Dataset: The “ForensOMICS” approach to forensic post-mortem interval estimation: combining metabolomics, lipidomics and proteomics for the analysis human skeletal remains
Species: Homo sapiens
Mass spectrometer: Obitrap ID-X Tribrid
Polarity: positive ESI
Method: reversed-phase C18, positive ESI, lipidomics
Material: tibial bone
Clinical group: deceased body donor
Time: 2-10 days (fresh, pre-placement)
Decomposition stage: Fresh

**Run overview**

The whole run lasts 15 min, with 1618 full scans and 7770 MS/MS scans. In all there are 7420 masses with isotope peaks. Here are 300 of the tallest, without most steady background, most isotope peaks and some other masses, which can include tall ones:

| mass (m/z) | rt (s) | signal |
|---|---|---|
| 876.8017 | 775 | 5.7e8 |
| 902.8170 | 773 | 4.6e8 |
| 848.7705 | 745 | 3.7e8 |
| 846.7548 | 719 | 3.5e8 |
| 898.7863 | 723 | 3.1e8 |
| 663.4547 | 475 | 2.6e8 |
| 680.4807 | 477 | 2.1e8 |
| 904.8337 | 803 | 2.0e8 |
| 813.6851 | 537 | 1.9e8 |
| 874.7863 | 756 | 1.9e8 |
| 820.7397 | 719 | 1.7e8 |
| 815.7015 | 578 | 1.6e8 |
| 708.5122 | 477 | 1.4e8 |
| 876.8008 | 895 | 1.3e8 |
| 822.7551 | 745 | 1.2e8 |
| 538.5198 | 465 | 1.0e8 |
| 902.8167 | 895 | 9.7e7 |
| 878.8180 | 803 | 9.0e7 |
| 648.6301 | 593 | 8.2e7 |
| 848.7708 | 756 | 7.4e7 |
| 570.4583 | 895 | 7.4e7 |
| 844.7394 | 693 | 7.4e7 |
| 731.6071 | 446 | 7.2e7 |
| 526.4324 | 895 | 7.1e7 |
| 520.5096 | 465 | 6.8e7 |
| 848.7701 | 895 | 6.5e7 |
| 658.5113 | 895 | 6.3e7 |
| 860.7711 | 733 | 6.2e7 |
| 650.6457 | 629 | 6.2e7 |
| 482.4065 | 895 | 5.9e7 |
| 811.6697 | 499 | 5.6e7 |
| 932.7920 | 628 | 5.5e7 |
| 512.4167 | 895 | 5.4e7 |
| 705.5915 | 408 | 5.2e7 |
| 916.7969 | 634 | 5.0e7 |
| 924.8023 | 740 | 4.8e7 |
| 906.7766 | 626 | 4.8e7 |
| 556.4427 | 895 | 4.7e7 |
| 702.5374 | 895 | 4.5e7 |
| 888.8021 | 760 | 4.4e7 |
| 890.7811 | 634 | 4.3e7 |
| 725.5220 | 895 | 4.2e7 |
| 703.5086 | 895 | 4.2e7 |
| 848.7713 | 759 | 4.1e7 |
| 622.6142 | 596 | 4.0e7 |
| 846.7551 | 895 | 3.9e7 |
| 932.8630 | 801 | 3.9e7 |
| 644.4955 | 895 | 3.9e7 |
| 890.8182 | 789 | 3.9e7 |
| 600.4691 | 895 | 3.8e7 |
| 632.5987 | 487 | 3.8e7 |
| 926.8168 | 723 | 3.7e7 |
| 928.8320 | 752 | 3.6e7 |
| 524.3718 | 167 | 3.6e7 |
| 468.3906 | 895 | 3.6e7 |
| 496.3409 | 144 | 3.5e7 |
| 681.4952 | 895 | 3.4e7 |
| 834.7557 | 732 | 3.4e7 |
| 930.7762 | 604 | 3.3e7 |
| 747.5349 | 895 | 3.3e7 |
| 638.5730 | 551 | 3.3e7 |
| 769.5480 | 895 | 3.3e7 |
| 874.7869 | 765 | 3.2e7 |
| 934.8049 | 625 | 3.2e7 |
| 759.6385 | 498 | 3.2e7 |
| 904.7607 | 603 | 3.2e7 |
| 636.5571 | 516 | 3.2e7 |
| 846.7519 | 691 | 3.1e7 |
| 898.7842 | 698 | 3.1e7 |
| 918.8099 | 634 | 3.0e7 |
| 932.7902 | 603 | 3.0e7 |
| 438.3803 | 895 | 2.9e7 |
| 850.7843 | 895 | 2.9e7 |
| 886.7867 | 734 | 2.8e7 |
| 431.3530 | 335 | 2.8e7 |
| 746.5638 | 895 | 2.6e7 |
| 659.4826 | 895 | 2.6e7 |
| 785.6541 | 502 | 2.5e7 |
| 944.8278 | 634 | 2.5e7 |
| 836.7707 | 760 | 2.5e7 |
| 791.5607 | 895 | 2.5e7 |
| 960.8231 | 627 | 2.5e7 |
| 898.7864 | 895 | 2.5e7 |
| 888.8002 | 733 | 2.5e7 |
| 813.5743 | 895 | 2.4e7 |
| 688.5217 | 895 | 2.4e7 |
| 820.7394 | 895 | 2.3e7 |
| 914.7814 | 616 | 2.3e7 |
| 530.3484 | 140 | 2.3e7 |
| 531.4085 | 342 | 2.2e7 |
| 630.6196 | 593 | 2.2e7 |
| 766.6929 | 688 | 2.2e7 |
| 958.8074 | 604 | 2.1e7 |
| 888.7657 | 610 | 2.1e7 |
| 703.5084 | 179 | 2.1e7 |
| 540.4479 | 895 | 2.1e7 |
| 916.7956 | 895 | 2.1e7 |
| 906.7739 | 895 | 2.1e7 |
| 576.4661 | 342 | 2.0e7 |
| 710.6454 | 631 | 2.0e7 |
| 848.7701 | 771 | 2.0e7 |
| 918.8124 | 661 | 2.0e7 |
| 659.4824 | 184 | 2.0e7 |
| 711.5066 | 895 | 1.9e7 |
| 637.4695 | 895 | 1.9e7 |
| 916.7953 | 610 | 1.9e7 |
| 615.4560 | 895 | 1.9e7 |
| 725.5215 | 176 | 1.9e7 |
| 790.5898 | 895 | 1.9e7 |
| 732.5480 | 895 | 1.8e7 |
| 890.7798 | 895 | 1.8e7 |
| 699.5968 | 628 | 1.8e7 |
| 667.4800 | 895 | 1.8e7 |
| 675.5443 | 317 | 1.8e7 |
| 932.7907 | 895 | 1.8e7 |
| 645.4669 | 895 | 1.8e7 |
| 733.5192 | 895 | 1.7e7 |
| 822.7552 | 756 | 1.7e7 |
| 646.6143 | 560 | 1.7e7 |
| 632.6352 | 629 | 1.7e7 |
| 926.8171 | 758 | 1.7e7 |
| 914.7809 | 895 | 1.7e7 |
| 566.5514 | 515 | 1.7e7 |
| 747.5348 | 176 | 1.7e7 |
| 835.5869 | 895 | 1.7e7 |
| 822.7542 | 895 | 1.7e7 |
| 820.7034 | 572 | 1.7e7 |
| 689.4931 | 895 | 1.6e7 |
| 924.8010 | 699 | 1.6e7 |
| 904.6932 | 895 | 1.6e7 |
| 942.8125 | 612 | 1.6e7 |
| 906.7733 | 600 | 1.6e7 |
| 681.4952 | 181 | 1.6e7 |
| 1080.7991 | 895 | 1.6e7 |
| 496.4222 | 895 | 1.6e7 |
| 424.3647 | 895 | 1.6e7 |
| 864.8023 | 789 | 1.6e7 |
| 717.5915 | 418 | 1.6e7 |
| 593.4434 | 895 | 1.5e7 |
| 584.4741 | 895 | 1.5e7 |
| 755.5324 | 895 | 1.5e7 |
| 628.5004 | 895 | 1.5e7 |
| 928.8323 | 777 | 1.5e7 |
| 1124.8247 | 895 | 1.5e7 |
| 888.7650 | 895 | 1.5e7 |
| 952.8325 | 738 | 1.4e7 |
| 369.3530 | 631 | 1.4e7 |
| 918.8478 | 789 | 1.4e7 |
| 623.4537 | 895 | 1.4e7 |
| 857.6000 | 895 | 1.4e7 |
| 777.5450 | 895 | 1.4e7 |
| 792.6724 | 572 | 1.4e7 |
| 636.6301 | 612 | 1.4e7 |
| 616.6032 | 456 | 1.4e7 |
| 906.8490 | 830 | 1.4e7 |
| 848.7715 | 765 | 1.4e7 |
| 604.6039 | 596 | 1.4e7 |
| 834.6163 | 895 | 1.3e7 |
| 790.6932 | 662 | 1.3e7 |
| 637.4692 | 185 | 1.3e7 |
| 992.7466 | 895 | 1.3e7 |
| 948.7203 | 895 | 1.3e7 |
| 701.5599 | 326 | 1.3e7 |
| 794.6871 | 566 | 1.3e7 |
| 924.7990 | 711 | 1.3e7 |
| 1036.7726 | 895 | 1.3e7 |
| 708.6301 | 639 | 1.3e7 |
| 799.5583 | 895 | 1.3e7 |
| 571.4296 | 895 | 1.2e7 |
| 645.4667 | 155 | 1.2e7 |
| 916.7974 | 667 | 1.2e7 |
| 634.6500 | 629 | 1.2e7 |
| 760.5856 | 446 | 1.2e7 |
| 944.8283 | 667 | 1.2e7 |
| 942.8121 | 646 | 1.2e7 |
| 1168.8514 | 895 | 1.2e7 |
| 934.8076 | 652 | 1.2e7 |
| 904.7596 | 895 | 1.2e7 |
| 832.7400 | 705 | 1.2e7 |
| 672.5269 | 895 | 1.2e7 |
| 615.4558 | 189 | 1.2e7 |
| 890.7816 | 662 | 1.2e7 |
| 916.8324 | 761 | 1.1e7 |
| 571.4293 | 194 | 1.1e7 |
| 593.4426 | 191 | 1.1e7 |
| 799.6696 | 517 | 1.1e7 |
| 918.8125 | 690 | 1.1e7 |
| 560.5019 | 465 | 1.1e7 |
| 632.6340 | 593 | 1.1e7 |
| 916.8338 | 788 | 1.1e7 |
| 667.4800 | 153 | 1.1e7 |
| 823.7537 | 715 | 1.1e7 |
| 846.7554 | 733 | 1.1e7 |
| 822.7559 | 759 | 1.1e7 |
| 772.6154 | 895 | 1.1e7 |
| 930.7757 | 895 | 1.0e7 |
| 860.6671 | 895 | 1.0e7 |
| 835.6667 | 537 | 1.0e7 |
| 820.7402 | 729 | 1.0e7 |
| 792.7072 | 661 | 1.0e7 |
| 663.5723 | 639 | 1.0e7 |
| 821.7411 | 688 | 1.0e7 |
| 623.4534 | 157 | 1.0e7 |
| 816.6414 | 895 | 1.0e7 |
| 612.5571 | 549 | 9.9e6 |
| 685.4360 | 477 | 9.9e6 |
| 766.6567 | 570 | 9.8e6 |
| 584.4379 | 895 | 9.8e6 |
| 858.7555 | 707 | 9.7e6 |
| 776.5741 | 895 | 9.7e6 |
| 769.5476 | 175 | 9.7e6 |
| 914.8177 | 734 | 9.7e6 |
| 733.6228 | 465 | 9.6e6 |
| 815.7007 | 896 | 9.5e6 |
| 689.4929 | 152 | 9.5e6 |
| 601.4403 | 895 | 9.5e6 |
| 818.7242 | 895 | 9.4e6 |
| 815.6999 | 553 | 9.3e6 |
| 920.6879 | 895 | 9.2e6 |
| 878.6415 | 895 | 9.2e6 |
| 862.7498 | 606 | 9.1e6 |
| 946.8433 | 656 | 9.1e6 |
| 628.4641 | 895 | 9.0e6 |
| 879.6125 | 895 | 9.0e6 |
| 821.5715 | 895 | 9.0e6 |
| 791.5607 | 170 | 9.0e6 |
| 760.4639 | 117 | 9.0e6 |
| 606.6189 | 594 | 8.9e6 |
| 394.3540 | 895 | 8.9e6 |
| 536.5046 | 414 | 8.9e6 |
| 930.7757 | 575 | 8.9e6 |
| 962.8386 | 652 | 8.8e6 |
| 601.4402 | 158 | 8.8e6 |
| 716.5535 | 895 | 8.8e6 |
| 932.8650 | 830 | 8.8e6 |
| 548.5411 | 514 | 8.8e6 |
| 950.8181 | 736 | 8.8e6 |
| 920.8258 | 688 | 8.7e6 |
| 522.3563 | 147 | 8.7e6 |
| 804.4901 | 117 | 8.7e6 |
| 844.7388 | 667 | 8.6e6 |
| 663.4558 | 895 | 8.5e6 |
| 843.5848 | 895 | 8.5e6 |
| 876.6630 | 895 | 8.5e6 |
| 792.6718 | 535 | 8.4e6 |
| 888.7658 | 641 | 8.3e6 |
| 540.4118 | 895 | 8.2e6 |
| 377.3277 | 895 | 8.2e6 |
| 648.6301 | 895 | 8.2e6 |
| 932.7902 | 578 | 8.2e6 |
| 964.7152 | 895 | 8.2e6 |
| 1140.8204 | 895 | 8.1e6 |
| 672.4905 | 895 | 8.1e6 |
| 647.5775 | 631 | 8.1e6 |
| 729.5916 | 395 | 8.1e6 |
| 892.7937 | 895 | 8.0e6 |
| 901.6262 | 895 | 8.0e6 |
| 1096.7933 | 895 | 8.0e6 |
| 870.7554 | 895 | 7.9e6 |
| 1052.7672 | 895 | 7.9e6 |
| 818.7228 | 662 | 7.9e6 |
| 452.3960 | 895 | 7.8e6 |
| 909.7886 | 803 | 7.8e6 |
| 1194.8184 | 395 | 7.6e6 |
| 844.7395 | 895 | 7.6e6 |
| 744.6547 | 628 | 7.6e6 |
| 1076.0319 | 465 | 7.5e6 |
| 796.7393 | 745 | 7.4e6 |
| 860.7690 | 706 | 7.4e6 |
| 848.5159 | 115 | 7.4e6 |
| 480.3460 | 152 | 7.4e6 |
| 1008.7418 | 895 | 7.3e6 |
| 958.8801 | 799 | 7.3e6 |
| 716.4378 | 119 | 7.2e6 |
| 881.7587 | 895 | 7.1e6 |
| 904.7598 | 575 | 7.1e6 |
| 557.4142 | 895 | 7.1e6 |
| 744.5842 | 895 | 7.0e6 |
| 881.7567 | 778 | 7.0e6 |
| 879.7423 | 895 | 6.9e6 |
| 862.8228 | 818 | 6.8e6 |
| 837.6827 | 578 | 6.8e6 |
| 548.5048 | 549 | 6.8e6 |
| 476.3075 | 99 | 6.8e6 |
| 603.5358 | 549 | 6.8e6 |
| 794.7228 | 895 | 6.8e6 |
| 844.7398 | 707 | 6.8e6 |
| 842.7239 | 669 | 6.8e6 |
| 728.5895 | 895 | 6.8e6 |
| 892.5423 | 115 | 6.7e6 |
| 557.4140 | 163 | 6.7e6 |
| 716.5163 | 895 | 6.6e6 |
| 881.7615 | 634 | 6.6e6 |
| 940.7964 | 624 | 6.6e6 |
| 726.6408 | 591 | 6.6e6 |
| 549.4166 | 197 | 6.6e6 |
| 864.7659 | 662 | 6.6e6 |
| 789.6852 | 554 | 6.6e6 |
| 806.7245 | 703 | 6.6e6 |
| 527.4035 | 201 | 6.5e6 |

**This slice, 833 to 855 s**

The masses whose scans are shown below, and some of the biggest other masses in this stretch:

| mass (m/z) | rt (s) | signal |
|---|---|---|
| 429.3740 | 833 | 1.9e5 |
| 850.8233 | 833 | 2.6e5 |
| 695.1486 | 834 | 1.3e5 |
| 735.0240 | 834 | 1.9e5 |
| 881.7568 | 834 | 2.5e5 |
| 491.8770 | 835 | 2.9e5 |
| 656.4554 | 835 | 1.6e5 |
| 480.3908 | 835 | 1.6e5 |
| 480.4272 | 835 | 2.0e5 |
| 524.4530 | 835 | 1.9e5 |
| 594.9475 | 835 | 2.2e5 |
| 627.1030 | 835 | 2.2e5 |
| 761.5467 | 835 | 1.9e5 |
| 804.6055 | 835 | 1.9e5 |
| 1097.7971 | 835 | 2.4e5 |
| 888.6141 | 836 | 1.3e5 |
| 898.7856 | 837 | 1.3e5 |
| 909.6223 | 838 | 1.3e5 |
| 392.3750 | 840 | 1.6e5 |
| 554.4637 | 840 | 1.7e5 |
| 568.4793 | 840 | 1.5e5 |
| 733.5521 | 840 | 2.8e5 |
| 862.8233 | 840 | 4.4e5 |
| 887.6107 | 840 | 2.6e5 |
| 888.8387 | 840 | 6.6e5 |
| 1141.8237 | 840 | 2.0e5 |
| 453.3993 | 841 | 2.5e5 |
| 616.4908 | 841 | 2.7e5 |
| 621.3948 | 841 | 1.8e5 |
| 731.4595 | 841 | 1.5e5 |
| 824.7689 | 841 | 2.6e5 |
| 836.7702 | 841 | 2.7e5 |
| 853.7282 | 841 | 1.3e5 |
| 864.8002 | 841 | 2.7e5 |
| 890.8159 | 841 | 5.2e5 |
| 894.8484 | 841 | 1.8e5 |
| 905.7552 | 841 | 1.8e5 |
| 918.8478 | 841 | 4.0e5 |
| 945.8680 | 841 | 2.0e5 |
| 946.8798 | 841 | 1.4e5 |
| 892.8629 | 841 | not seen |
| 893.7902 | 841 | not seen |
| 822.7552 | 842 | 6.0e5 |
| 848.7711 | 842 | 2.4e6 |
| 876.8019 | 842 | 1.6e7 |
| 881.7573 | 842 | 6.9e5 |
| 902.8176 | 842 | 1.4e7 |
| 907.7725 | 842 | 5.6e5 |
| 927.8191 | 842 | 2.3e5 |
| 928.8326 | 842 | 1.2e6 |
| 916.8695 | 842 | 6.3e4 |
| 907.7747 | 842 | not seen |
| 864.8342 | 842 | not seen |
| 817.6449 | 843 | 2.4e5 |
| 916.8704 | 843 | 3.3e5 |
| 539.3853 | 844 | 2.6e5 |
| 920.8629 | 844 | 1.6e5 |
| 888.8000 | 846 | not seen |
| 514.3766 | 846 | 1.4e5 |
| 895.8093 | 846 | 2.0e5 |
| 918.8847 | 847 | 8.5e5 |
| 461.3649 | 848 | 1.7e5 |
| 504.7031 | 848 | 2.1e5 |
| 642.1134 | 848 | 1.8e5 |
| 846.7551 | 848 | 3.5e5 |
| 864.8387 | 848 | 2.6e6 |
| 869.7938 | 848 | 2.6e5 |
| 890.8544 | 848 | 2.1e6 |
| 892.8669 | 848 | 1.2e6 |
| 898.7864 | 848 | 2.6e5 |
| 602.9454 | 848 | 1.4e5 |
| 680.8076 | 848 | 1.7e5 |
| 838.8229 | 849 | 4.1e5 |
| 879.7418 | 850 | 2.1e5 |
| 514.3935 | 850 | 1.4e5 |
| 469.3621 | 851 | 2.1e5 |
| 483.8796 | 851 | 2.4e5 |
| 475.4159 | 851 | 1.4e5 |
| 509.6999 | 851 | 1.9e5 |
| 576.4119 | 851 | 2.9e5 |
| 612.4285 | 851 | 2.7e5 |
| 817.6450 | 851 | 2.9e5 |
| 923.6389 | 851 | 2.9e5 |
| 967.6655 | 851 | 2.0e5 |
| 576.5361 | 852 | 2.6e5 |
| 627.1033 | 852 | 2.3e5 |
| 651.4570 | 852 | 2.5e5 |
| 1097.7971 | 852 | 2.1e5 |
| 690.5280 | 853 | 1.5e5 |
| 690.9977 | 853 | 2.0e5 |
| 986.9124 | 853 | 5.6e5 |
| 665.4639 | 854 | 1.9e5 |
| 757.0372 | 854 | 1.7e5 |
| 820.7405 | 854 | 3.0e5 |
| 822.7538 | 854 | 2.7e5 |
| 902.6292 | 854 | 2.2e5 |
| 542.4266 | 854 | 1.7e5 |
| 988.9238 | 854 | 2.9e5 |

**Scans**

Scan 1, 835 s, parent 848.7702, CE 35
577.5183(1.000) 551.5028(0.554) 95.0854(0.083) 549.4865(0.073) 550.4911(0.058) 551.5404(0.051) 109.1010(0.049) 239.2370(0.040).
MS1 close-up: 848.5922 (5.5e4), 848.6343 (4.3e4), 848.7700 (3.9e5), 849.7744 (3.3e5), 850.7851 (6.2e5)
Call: Best ion formula, uncertain: C53H102NO6+.
Peak assignments: 577.5183 C37H69O4+; 551.5404 C36H71O3+; 551.5028 C35H67O4+; 549.4865 C35H65O4+; 239.2370 C16H31O+; 109.1010 C8H13+; 95.0854 C7H11+

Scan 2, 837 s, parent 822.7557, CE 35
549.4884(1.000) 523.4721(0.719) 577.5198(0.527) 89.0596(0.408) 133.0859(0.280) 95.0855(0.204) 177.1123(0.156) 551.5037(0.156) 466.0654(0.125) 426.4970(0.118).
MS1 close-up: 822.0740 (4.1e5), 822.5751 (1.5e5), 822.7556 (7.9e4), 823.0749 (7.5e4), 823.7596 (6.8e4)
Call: C51H100NO6+; most likely C51H96O6 as [M+NH4]+. No structure assigned. Likely class: Glycerolipids.
Peak assignments: 577.5198 C37H69O4+; 551.5037 C35H67O4+; 549.4884 C35H65O4+; 523.4721 C33H63O4+; 95.0855 C7H11+

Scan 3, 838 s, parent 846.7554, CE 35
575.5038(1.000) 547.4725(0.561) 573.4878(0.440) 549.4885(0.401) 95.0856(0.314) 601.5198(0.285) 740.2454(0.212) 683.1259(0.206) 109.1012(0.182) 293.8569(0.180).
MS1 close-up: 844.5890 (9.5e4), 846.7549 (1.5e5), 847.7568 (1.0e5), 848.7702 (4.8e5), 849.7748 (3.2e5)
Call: triacylglycerol; TG 50:3; C53H96O6; [M+NH4]+.
Peak assignments: 601.5198 C39H69O4+; 575.5038 C37H67O4+; 573.4878 C37H65O4+; 549.4885 C35H65O4+; 547.4725 C35H63O4+; 109.1012 C8H13+; 95.0856 C7H11+

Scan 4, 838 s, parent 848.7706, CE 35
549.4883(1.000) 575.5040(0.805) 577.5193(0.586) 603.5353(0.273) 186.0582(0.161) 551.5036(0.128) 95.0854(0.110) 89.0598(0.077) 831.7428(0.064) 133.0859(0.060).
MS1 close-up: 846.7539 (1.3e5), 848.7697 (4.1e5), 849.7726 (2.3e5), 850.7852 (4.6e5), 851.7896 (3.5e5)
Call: Level 3: TG 50:2 | C53H98O6 | [M+NH4]+. Sum composition; the individual chains are not resolved.
Peak assignments: 831.7428 C53H99O6+ (loss of NH3); 603.5353 C39H71O4+; 577.5193 C37H69O4+; 575.5040 C37H67O4+; 551.5036 C35H67O4+; 549.4883 C35H65O4+; 95.0854 C7H11+

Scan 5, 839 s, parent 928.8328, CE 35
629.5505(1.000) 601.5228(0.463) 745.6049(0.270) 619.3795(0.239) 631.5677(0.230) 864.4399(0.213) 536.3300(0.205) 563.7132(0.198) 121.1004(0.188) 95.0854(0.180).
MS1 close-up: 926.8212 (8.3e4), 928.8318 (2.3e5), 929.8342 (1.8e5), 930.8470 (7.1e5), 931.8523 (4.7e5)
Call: Best ion formula, uncertain: C59H110NO6+.

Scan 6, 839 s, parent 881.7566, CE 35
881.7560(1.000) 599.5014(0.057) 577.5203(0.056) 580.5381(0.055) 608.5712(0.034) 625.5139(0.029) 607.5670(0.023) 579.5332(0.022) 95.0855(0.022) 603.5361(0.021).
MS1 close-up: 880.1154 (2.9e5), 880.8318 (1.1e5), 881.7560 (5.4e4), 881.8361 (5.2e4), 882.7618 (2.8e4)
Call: C55H102NaO6+; most likely C55H102O6 as [M+Na]+. No structure assigned.

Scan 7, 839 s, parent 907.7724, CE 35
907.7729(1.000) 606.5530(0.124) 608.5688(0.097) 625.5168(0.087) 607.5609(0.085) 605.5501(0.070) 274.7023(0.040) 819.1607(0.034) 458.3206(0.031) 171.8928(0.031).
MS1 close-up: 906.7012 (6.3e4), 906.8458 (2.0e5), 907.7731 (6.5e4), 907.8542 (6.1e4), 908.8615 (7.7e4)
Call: Best ion formula, uncertain: C57H104NaO6+.

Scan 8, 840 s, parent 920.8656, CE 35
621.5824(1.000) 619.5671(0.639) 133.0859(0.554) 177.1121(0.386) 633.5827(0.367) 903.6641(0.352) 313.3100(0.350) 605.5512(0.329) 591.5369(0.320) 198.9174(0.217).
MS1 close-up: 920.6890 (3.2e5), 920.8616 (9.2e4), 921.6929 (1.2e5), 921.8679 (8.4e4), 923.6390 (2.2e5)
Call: C58H114NO6+; most likely C58H110O6 as [M+NH4]+. No structure assigned. Likely class: Glycerolipids.
Peak assignments: 633.5827 C41H77O4+; 621.5824 C40H77O4+; 619.5671 C40H75O4+; 605.5512 C39H73O4+; 591.5369 C38H71O4+; 313.3100 C20H41O2+

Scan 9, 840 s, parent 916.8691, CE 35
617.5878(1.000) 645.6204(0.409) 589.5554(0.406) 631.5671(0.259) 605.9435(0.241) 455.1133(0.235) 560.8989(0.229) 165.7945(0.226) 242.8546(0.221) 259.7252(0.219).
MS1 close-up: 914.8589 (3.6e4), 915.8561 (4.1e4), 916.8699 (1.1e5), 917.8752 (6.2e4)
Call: Best ion formula, uncertain: C59H114NO5+.
Peak assignments: 645.6204 C43H81O3+; 631.5671 C41H75O4+; 617.5878 C41H77O3+; 589.5554 C39H73O3+

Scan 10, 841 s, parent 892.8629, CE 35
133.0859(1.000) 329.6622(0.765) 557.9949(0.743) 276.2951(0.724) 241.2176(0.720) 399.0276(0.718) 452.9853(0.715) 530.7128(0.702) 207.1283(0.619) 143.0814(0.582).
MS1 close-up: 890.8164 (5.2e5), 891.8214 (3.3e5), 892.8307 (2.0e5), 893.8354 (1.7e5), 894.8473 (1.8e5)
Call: Best ion formula, uncertain: C57H112NO5+. What was isolated is the M+2 isotope of that ion.

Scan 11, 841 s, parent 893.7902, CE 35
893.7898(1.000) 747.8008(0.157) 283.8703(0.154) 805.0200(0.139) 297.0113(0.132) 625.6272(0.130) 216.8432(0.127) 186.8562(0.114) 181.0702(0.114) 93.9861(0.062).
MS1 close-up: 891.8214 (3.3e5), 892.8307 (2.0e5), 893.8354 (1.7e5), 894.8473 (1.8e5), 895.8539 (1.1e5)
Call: Best ion formula, uncertain: C57H106NaO5+. This ion alone may not settle the call.

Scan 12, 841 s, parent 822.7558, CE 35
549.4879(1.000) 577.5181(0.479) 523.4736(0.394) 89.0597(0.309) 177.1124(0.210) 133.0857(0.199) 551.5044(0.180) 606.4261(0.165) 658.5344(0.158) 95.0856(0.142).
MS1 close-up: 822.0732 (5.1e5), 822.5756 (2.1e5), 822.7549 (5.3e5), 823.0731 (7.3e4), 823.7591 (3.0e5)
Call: [M+NH4]+ of TG 48:1, C51H96O6 (rule-based lipid annotation). Only the total of carbons and double bonds is known.
Peak assignments: 577.5181 C37H69O4+; 551.5044 C35H67O4+; 549.4879 C35H65O4+; 523.4736 C33H63O4+; 95.0856 C7H11+

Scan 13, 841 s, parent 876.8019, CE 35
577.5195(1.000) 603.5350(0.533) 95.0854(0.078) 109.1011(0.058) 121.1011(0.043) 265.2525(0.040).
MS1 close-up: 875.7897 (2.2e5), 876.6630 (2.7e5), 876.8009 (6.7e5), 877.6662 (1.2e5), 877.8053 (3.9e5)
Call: [M+NH4]+ of TG 52:2, C55H102O6 (rule-based lipid annotation).
Peak assignments: 603.5350 C39H71O4+; 577.5195 C37H69O4+; 265.2525 C18H33O+; 121.1011 C9H13+; 109.1011 C8H13+; 95.0854 C7H11+

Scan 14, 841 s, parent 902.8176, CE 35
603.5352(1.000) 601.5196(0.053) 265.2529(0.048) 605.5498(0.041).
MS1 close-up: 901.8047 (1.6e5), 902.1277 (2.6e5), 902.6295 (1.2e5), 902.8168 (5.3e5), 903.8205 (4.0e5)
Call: triacylglycerol; TG 54:3; C57H104O6; [M+NH4]+. Only the total of carbons and double bonds is known.
Peak assignments: 605.5498 C39H73O4+; 603.5352 C39H71O4+; 601.5196 C39H69O4+; 265.2529 C18H33O+

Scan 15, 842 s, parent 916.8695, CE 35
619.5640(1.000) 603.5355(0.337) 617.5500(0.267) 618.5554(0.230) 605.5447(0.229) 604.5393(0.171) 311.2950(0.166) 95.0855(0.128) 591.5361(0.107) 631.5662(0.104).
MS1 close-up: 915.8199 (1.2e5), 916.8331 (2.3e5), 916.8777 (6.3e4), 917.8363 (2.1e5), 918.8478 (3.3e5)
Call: C59H114NO5+; most likely C59H110O5 as [M+NH4]+. No structure assigned. Likely class: Glycerolipids.
Peak assignments: 631.5662 C41H75O4+; 619.5640 C40H75O4+; 617.5500 C40H73O4+; 603.5355 C39H71O4+; 591.5361 C38H71O4+; 311.2950 C20H39O2+; 95.0855 C7H11+

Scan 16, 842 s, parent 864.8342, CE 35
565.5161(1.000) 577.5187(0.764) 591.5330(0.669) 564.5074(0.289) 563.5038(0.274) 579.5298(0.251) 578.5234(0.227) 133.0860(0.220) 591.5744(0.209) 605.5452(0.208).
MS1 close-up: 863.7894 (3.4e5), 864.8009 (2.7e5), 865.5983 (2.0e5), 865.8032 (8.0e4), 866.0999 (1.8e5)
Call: Best ion formula, uncertain: C55H110NO5+.

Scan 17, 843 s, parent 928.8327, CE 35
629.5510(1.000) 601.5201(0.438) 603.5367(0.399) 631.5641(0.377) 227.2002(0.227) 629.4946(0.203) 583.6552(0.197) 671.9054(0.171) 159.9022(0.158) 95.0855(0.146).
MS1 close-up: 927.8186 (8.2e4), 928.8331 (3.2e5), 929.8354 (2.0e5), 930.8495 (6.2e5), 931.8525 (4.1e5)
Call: C59H110NO6+; most likely C59H106O6 as [M+NH4]+. No structure assigned. Likely class: Glycerolipids.
Peak assignments: 631.5641 C41H75O4+; 629.5510 C41H73O4+; 603.5367 C39H71O4+; 601.5201 C39H69O4+; 227.2002 C14H27O2+; 95.0855 C7H11+

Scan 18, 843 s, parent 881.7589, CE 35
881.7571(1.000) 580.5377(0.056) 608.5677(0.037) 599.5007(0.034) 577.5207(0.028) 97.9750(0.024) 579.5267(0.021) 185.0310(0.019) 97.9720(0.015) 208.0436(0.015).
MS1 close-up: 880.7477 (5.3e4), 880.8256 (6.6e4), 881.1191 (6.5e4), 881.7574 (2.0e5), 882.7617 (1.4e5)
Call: Composition C55H102NaO6+; not identified further. A better scan would help confirm this.

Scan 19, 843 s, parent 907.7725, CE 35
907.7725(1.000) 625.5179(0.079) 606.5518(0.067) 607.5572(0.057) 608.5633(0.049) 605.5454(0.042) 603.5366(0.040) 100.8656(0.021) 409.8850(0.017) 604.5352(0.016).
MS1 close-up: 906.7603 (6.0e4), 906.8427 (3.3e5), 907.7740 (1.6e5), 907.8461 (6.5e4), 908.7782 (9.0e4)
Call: Best ion formula, uncertain: C57H104NaO6+.

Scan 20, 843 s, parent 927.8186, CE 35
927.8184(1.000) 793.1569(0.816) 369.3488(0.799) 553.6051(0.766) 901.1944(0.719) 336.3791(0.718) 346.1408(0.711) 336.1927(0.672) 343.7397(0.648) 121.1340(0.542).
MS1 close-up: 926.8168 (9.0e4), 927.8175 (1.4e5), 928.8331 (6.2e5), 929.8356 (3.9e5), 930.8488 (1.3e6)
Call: Best ion formula, uncertain: C59H108NO6+. What was isolated is the M+1 isotope of that ion.

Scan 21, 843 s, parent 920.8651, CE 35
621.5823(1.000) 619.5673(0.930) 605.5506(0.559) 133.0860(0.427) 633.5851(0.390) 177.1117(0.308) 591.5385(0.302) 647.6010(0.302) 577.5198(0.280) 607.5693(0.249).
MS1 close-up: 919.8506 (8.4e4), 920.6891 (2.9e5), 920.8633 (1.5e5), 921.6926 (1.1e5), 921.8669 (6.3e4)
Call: C58H114NO6+; most likely C58H110O6 as [M+NH4]+. No structure assigned. Likely class: Glycerolipids.
Peak assignments: 621.5823 C40H77O4+; 619.5673 C40H75O4+; 605.5506 C39H73O4+; 577.5198 C37H69O4+

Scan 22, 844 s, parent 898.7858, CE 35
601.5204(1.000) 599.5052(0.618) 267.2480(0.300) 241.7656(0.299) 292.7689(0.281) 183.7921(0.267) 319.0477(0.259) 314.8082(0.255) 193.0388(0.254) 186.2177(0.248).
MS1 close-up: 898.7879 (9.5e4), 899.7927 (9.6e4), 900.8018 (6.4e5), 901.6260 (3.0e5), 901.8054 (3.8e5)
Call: Composition C55H105NNaO6+; not identified further. This ion alone may not settle the call.

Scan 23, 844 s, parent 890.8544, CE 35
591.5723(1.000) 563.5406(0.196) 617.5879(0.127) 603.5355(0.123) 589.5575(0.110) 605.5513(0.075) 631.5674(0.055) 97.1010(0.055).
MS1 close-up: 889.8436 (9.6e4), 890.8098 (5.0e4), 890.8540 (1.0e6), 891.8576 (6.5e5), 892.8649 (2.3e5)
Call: C57H112NO5+; most likely C57H108O5 as [M+NH4]+. No structure assigned. Likely class: Glycerolipids.
Peak assignments: 617.5879 C41H77O3+; 605.5513 C39H73O4+; 591.5723 C39H75O3+; 589.5575 C39H73O3+; 563.5406 C37H71O3+; 97.1010 C7H13+

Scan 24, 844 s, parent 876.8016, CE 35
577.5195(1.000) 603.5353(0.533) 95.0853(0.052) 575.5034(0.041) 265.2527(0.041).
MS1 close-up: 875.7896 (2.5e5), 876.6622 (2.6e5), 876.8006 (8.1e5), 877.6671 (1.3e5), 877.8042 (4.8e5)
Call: [M+NH4]+ of TG 52:2, C55H102O6 (rule-based lipid annotation).
Peak assignments: 603.5353 C39H71O4+; 577.5195 C37H69O4+; 575.5034 C37H67O4+; 265.2527 C18H33O+; 95.0853 C7H11+

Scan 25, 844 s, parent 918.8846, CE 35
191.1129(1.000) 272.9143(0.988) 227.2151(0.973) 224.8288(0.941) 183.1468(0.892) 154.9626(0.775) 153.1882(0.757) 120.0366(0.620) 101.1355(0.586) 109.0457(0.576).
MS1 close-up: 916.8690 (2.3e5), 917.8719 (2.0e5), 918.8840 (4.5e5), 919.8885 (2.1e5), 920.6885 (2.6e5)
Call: Best ion formula, uncertain: C59H116NO5+. A better scan would help confirm this. Some main peaks are unassigned, so the spectrum may be mixed.

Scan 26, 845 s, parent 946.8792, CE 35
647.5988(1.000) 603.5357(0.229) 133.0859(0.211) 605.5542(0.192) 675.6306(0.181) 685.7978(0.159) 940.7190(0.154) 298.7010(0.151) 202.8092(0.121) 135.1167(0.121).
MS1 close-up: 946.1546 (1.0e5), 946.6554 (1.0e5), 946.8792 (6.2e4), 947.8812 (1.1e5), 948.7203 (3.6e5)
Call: Small ions: 135.1167 C10H15+. No formula scored well. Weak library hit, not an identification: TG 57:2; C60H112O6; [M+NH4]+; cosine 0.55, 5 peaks. The spectrum may be mixed.

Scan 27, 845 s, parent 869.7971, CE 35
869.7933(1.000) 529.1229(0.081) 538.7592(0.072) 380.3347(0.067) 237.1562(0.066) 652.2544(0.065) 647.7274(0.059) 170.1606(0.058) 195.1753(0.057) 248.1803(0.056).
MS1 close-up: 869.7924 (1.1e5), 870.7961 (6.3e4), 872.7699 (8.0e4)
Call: Best ion formula, uncertain: C55H106NaO5+. This ion alone may not settle the call.

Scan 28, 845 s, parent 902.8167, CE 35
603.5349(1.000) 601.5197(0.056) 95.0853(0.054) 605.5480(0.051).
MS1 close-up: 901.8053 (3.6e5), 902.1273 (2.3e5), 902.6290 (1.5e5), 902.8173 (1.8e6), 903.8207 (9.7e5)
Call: Level 3: TG 54:3 | C57H104O6 | [M+NH4]+. Only the total of carbons and double bonds is known.
Peak assignments: 605.5480 C39H73O4+; 603.5349 C39H71O4+; 601.5197 C39H69O4+; 95.0853 C7H11+

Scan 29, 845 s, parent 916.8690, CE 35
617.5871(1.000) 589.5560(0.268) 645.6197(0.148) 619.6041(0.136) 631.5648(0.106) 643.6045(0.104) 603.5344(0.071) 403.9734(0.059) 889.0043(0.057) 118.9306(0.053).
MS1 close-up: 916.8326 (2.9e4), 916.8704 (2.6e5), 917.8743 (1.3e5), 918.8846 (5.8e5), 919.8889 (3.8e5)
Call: Best ion formula, uncertain: C59H114NO5+.
Peak assignments: 645.6197 C43H81O3+; 643.6045 C43H79O3+; 631.5648 C41H75O4+; 619.6041 C41H79O3+; 617.5871 C41H77O3+; 603.5344 C39H71O4+; 589.5560 C39H73O3+

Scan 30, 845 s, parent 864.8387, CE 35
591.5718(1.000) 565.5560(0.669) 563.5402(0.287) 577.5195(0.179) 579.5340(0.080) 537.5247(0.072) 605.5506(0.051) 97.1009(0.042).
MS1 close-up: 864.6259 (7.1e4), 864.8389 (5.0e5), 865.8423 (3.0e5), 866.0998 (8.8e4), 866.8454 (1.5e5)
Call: Best ion formula, uncertain: C55H110NO5+.
Peak assignments: 591.5718 C39H75O3+; 579.5340 C37H71O4+; 565.5560 C37H73O3+; 563.5402 C37H71O3+; 537.5247 C35H69O3+; 97.1009 C7H13+

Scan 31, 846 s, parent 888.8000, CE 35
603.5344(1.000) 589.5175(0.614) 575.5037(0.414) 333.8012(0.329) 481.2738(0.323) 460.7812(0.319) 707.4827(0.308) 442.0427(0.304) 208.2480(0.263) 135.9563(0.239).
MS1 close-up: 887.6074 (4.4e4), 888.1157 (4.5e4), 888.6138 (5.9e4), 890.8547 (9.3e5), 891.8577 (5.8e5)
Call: triacylglycerol; TG 53:3; C56H102O6; [M+NH4]+.
Peak assignments: 603.5344 C39H71O4+; 589.5175 C38H69O4+; 575.5037 C37H67O4+

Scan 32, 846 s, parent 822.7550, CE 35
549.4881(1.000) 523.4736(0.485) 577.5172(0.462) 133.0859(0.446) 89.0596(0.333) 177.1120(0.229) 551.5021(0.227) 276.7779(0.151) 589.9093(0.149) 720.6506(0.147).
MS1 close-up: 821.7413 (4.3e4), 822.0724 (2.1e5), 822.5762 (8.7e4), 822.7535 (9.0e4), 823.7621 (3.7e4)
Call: Level 3: TG 48:1 | C51H96O6 | [M+NH4]+. Only the total of carbons and double bonds is known.
Peak assignments: 720.6506 C45H86NO5+ (loss of C6H14O); 577.5172 C37H69O4+; 551.5021 C35H67O4+; 549.4881 C35H65O4+; 523.4736 C33H63O4+

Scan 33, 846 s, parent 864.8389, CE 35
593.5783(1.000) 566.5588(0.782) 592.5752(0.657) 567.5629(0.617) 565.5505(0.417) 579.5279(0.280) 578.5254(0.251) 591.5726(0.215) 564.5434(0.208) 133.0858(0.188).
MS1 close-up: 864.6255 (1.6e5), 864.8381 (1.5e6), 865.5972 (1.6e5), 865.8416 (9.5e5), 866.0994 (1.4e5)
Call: Best ion formula, uncertain: C55H110NO5+.

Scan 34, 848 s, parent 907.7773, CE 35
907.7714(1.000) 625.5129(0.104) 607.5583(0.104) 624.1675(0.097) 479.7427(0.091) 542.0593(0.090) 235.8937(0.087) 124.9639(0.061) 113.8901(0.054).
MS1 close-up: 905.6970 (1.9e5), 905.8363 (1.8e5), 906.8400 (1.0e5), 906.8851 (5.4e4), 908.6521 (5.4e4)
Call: Best ion formula, uncertain: C57H104NaO6+. A better scan would help confirm this.

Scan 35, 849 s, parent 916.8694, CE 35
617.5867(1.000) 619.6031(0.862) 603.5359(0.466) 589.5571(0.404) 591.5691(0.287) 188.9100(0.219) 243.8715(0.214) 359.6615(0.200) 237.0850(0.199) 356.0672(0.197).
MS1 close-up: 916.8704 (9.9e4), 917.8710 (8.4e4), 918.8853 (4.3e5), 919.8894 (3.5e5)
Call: C59H114NO5+; most likely C59H110O5 as [M+NH4]+. No structure assigned. Likely class: Glycerolipids.
Peak assignments: 619.6031 C41H79O3+; 617.5867 C41H77O3+; 603.5359 C39H71O4+; 591.5691 C39H75O3+; 589.5571 C39H73O3+

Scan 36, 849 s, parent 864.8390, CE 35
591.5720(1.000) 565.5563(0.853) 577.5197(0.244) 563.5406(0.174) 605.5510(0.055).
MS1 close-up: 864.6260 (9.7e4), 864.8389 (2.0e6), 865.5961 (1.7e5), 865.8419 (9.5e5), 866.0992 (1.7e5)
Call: Best ion formula, uncertain: C55H110NO5+.
Peak assignments: 591.5720 C39H75O3+; 565.5563 C37H73O3+; 563.5406 C37H71O3+

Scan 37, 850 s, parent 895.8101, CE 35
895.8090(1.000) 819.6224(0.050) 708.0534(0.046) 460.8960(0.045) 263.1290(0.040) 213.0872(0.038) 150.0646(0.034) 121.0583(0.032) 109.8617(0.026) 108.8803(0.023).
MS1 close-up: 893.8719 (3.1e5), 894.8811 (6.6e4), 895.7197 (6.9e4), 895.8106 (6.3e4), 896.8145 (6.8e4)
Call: Comes out with scan 23, and together they fit one molecule, C57H108O5, as [M+NH4]+ there and [M+Na]+ here. So this ion is probably C57H108NaO5+.

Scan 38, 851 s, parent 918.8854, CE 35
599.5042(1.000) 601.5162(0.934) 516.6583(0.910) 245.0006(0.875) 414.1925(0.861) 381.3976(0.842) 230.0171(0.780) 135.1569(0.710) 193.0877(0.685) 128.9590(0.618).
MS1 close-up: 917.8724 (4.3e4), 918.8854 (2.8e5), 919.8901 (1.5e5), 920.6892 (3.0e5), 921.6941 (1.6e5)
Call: Best ion formula, uncertain: C59H116NO5+. A better scan would help confirm this. Some main peaks are unassigned, so the spectrum may be mixed.

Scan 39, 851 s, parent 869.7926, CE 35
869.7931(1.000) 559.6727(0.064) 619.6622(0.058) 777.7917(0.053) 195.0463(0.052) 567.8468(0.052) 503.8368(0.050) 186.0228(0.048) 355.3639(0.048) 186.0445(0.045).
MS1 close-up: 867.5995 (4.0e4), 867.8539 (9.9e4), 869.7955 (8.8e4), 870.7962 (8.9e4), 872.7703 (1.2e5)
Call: Composition C55H106NaO5+; not identified further. This ion alone may not settle the call.

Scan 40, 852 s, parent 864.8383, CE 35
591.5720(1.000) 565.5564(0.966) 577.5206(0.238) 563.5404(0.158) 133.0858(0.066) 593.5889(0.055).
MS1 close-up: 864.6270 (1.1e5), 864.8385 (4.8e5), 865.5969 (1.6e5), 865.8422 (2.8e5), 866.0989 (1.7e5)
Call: Best ion formula, uncertain: C55H110NO5+.
Peak assignments: 593.5889 C39H77O3+; 591.5720 C39H75O3+; 565.5564 C37H73O3+; 563.5404 C37H71O3+

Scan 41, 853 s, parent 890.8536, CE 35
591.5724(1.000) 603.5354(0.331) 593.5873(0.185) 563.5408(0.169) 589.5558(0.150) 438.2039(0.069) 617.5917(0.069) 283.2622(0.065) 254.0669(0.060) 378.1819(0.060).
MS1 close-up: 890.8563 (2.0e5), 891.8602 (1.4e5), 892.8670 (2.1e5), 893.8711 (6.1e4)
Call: Best ion formula, uncertain: C57H112NO5+.
Peak assignments: 593.5873 C39H77O3+; 591.5724 C39H75O3+; 589.5558 C39H73O3+; 563.5408 C37H71O3+; 283.2622 C18H35O2+

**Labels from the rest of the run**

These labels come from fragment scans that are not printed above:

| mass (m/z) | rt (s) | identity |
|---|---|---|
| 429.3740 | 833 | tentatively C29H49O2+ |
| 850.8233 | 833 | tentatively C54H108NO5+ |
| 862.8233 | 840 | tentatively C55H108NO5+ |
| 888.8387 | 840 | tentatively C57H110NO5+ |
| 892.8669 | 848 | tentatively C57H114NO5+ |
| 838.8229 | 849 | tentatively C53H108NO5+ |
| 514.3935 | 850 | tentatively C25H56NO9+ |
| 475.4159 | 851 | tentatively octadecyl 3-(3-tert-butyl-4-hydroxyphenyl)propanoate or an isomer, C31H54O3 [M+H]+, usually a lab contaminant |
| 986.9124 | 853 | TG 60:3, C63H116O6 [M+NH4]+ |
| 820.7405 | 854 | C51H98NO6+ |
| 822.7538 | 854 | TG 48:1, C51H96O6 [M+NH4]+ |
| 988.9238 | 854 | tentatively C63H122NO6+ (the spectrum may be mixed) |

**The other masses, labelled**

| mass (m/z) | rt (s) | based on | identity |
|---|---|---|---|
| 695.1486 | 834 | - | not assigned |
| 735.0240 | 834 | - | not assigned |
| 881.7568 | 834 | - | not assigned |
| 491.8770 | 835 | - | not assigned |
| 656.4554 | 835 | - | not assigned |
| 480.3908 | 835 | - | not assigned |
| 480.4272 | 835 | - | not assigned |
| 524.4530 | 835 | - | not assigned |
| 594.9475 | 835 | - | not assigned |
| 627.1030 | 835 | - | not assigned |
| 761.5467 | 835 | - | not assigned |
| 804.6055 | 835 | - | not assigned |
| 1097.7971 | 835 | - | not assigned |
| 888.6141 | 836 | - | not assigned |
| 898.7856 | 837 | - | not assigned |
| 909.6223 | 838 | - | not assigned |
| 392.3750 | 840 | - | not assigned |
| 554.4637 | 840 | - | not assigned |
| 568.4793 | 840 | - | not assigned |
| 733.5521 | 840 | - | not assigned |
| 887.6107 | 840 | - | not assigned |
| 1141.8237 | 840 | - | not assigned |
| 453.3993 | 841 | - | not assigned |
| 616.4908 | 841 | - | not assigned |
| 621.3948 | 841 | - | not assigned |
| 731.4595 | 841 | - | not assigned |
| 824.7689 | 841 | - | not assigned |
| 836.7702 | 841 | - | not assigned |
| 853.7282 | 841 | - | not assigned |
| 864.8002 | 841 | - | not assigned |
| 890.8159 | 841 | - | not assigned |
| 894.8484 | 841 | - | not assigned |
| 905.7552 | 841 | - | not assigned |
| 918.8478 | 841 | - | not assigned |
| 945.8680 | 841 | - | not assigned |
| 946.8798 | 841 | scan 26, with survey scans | probably an isotope peak of 945.8680 |
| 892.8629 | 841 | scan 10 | perhaps an isotope peak of C57H112NO5+ (not in the survey scan, so doubtful) |
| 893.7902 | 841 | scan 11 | tentatively C57H106NaO5+ (not in the survey scan, so doubtful) |
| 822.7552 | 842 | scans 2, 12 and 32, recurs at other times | TG 48:1, C51H96O6 [M+NH4]+ (perhaps background, or a peak's tail) |
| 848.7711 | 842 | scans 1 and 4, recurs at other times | TG 50:2, C53H98O6 [M+NH4]+ (perhaps background, or a peak's tail) |
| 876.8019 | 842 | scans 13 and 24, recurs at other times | TG 52:2, C55H102O6 [M+NH4]+ (perhaps background, or a peak's tail) |
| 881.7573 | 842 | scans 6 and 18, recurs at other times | probably C55H102O6 [M+Na]+ (perhaps background, or a peak's tail) |
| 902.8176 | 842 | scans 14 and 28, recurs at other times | TG 54:3, C57H104O6 [M+NH4]+ (perhaps background, or a peak's tail) |
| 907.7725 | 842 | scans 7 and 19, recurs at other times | tentatively C57H104NaO6+ (perhaps background, or a peak's tail) |
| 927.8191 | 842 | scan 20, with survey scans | probably an isotope peak of 926.8180 |
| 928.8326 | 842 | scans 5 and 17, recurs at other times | probably C59H106O6 [M+NH4]+ (perhaps background, or a peak's tail) |
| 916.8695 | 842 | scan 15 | probably C59H110O5 [M+NH4]+ |
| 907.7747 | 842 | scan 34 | tentatively C57H104NaO6+ (not in the survey scan, so doubtful) |
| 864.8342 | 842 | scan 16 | tentatively C55H110NO5+ (not in the survey scan, so doubtful) |
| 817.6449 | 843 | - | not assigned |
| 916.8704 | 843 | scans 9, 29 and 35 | probably C59H110O5 [M+NH4]+ |
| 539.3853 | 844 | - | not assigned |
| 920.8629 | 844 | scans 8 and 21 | probably C58H110O6 [M+NH4]+ |
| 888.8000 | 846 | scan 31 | TG 53:3, C56H102O6 [M+NH4]+ (not in the survey scan, so doubtful) |
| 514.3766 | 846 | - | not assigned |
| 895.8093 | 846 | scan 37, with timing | probably [M+Na]+ of the molecule that gives 890.8544 (C57H108O5) |
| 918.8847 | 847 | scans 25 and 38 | tentatively C59H116NO5+ (the spectrum may be mixed) |
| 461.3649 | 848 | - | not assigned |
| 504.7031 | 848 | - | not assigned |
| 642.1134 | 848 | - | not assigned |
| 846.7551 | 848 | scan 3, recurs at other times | TG 50:3, C53H96O6 [M+NH4]+ (perhaps background, or a peak's tail) |
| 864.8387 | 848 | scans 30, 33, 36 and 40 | tentatively C55H110NO5+ |
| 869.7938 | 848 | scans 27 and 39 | tentatively C55H106NaO5+ |
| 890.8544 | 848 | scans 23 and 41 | probably C57H108O5 [M+NH4]+ |
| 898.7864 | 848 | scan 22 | probably C55H105NNaO6+ |
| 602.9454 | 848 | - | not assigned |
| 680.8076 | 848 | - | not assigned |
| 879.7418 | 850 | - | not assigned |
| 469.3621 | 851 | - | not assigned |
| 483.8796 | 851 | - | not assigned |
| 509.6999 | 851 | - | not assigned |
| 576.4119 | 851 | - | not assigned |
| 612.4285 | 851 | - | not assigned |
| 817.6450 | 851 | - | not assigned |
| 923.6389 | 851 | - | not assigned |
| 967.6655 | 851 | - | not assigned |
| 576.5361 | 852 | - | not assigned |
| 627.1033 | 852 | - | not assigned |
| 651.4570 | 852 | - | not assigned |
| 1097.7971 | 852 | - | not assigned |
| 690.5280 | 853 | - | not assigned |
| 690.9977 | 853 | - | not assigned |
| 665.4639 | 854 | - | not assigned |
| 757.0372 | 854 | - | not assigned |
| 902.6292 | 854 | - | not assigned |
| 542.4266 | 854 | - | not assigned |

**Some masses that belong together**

- At 848 s, 2 masses probably come from one molecule, C57H108O5: 890.8544 [M+NH4]+ and 895.8093 [M+Na]+.